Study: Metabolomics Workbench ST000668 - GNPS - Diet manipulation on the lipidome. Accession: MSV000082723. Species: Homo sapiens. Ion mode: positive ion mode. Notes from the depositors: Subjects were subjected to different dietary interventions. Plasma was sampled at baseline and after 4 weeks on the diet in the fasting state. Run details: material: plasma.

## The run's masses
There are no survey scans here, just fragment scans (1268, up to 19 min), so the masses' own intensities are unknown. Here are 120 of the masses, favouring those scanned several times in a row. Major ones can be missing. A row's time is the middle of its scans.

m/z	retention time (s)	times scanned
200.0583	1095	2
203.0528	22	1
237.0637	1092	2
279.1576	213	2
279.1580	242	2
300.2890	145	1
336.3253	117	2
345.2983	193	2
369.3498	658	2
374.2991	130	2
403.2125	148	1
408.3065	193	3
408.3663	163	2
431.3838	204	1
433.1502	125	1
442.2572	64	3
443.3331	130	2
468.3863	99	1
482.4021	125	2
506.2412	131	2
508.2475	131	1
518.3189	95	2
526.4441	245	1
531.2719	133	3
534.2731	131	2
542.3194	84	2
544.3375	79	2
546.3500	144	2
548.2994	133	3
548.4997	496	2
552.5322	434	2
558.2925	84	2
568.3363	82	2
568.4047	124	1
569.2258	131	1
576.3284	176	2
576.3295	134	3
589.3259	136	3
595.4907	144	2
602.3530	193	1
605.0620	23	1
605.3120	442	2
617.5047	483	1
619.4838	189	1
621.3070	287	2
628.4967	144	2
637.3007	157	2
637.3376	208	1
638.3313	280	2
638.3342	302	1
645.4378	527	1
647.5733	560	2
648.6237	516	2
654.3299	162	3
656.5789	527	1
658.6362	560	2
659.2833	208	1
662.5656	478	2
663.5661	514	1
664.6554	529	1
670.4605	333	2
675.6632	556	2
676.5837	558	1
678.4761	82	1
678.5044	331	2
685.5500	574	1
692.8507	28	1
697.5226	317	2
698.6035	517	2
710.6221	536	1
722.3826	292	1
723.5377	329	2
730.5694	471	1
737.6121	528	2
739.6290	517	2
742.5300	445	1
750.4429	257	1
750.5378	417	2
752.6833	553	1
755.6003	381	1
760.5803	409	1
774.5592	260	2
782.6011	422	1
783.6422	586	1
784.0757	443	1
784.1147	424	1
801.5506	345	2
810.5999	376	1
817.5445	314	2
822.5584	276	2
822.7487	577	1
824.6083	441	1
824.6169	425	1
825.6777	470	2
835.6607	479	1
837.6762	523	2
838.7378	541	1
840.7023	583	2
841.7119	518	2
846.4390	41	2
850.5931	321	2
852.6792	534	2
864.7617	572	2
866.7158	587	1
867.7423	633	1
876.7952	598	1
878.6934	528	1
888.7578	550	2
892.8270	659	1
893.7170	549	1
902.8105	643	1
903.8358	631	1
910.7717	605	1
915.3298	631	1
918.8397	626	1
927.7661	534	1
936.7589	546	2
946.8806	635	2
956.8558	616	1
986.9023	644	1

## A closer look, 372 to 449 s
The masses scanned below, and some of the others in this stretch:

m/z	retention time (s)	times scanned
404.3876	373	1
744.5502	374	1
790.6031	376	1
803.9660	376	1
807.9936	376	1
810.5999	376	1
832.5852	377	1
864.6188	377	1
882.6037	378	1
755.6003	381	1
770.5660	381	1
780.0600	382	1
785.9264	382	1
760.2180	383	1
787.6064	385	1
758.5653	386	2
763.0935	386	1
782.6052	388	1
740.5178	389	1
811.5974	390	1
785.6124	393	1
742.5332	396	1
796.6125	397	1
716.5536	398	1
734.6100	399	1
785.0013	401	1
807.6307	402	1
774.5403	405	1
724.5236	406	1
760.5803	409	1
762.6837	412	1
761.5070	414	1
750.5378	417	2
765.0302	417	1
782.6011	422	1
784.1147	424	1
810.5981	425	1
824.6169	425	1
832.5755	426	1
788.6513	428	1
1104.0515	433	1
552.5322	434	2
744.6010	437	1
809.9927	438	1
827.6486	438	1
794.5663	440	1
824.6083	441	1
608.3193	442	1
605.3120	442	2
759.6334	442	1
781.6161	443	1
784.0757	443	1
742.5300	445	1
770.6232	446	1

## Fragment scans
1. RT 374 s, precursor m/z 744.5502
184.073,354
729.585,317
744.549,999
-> Best ion formula, uncertain: C41H79NO8P+.
Peak assignments: 184.073 C5H15NO4P+; 744.549 precursor

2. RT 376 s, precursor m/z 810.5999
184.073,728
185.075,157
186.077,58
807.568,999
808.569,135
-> Best ion formula, uncertain: C42H86N2O10P+. The selected precursor is its M+1 isotope peak.

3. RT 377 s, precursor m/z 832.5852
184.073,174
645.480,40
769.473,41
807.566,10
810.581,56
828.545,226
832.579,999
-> [M+H]+ of PC 40:7, C48H82NO8P (rule-based lipid annotation).
Peak assignments: 184.073 C5H15NO4P+; 832.579 precursor

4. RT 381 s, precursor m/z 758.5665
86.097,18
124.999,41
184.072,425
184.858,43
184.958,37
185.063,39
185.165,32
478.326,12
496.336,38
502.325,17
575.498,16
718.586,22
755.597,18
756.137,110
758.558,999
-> PC 34:2, C42H80NO8P, [M+H]+; phosphatidylcholine by its class-specific fragments. Only the total of carbons and double bonds is known.
Peak assignments: 124.999 C2H6O4P+; 184.072 C5H15NO4P+

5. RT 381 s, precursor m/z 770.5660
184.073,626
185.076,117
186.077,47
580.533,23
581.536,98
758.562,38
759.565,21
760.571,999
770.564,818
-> Level 4: C43H81NO8P+.
Peak assignments: 184.073 C5H15NO4P+; 770.564 precursor

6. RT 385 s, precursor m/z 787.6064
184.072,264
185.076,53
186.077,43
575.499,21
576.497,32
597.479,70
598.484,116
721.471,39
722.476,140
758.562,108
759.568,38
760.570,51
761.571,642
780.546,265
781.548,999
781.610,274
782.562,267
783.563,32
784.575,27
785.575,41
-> Best ion formula, uncertain: C47H84N2O5P+. This ion alone may not settle the call. Some main peaks are unassigned, so the spectrum may be mixed.

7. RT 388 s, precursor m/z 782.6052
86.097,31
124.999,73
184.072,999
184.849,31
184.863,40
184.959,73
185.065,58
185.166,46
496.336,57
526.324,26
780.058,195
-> Formula only (level 4): ion C45H85NO7P+; adduct uncertain.
Peak assignments: 124.999 C2H6O4P+; 184.072 C5H15NO4P+

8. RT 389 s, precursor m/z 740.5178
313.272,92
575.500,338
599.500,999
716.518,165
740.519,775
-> Ion formula C41H75NO8P+; adduct and structure open. (p = 0.95).
Peak assignments: 313.272 C19H37O3+; 575.500 C37H67O4+ loss of C4H8NO4P; 599.500 C39H67O4+ loss of C2H8NO4P; 740.519 precursor

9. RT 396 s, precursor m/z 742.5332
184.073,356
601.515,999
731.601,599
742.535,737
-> Ion formula C41H77NO8P+; adduct and structure open. (p = 0.94).
Peak assignments: 184.073 C5H15NO4P+; 601.515 C39H69O4+ loss of C2H8NO4P; 742.535 precursor

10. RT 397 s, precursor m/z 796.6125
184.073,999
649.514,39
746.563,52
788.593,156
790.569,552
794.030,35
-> Level 3: PC O-38:4 | C46H86NO7P | [M+H]+. Only the total of carbons and double bonds is known.
Peak assignments: 184.073 C5H15NO4P+

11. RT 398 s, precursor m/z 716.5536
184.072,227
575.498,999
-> Ion formula C40H79NO7P+; adduct and structure open. A better scan would help confirm this.

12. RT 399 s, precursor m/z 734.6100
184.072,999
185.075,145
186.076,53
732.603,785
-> Best ion formula, uncertain: C40H85N3O6P+. This ion alone may not settle the call. (p = 0.50).
Peak assignments: 184.072 C5H15NO4P+

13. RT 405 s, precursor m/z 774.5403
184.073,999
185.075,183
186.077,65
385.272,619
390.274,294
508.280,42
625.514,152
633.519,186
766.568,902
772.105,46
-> Best ion formula, uncertain: C45H77NO7P+. (p = 0.90).
Peak assignments: 184.073 C5H15NO4P+; 390.274 C24H38O4+•; 508.280 C27H43NO6P+

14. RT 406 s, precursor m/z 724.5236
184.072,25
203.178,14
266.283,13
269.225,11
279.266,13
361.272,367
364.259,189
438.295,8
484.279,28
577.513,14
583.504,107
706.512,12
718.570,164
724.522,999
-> Ion formula C41H75NO7P+; adduct and structure open. (p = 1.00).
Peak assignments: 184.072 C5H15NO4P+; 361.272 C23H37O3+; 364.259 C18H39NO4P+; 484.279 C25H43NO6P+; 583.504 C39H67O3+ loss of C2H8NO4P; 724.522 precursor

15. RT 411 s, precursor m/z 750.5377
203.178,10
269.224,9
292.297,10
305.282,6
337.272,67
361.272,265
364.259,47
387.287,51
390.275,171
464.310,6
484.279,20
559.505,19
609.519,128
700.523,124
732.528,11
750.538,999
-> Ion C43H77NO7P+, likely [M+H]+ of C43H76NO7P; structure open. (p = 0.96).
Peak assignments: 337.272 C21H37O3+; 361.272 C23H37O3+; 364.259 C18H39NO4P+; 387.287 C25H39O3+; 390.275 C20H41NO4P+; 559.505 C37H67O3+ loss of C6H10NO4P; 700.523 C39H75NO7P+ loss of C4H2; 732.528 C43H75NO6P+ loss of H2O; 750.538 precursor

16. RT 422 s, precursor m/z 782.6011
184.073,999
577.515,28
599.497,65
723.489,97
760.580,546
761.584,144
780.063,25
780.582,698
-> Best ion formula, uncertain: C45H85NO7P+.

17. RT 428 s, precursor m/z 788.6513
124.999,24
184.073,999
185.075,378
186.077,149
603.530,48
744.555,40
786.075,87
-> ether phosphatidylcholine; PC O-37:1; C45H90NO7P; [M+H]+. Only the total of carbons and double bonds is known.
Peak assignments: 184.073 C5H15NO4P+

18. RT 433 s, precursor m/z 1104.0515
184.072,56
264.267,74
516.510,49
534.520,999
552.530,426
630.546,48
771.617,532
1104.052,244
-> Best ion formula, uncertain: C70H139N2O6+. A better scan would help confirm this. Some main peaks are unassigned, so the spectrum may be mixed.

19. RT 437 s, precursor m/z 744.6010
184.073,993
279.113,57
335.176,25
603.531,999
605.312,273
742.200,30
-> Tentative formulas, best first: C46H83NO4P+, score 0.19.

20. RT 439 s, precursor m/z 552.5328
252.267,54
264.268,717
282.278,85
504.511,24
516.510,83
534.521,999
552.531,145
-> Level 3: Cer 18:1;O2/17:0 | C35H69NO3 | [M+H]+.
Peak assignments: 252.267 C17H34N+; 264.268 C18H34N+; 282.278 C18H36NO+; 534.521 C35H68NO2+ loss of H2O; 552.531 precursor

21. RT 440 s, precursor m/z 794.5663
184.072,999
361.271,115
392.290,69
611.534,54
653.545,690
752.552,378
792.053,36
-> Best ion formula, uncertain: C45H81NO8P+.

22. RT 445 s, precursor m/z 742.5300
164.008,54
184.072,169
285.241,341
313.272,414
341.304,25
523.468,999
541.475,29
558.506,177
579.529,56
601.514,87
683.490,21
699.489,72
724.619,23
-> Tentative formulas, best first: C39H78NNaO8P+, score 0.42.

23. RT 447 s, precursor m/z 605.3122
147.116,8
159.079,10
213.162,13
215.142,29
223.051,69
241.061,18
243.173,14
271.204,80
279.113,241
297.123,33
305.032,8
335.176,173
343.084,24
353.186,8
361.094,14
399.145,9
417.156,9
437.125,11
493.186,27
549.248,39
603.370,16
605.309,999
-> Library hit: Bis (2,4-di-tert-butylphenyl) pentaerythritol diphosphite; C33H50O6P2; [M+H]+; CC(C)(C)c1ccc(OP2OCC3(CO2)COP(Oc2ccc(C(C)(C)C)cc2C(C)(C)C)OC3)c(C(C)(C)C)c1.
Peak assignments: 159.079 C11H11O+; 213.162 C16H21+; 215.142 C15H19O+; 223.051 C11H12O3P+; 243.173 C17H23O+; 271.204 C19H27O+; 279.113 C15H20O3P+; 335.176 C19H28O3P+; 605.309 precursor

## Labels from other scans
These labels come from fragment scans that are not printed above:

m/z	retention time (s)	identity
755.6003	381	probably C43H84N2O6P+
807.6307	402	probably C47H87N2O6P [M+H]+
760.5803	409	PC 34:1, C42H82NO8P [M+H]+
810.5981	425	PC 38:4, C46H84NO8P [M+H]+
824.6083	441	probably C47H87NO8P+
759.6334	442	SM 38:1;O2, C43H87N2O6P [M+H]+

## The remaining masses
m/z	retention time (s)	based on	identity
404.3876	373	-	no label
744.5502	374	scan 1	tentatively C41H79NO8P+
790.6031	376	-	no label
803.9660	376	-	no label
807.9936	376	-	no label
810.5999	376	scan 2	perhaps an isotope peak of C42H86N2O10P+
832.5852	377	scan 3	PC 40:7, C48H82NO8P [M+H]+
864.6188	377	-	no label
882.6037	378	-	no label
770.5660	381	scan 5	C43H81NO8P+
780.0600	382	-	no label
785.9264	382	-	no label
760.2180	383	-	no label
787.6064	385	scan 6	tentatively C47H84N2O5P+ (the spectrum may be mixed)
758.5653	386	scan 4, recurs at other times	PC 34:2, C42H80NO8P [M+H]+ (perhaps background, or a peak's tail)
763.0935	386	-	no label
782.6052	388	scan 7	C45H85NO7P+
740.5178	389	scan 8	C41H75NO8P+
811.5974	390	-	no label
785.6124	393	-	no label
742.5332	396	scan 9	C41H77NO8P+
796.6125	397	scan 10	PC O-38:4, C46H86NO7P [M+H]+
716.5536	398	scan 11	probably C40H79NO7P+
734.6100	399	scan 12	tentatively C40H85N3O6P+
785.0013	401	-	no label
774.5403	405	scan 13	tentatively C45H77NO7P+
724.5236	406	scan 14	C41H75NO7P+
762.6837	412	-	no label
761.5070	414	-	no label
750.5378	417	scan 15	probably C43H76NO7P [M+H]+
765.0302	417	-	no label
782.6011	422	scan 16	tentatively C45H85NO7P+
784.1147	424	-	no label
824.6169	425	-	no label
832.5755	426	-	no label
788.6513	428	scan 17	PC O-37:1, C45H90NO7P [M+H]+
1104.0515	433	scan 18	tentatively C70H139N2O6+ (the spectrum may be mixed)
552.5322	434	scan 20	Cer 18:1;O2/17:0, C35H69NO3 [M+H]+
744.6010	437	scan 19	no label
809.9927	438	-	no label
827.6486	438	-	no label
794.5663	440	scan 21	tentatively C45H81NO8P+
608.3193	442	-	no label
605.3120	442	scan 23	putatively Bis (2,4-di-tert-butylphenyl) pentaerythritol diphosphite, C33H50O6P2 [M+H]+, usually a lab contaminant
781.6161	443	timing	probably [M+Na]+ of the molecule that gives 759.6334 (SM 38:1;O2)
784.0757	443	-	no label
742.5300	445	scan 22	no label
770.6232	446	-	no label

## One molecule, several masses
- At 442 s, 2 masses probably come from one molecule, SM 38:1;O2 (C43H87N2O6P): 759.6334 [M+H]+ and 781.6161 [M+Na]+.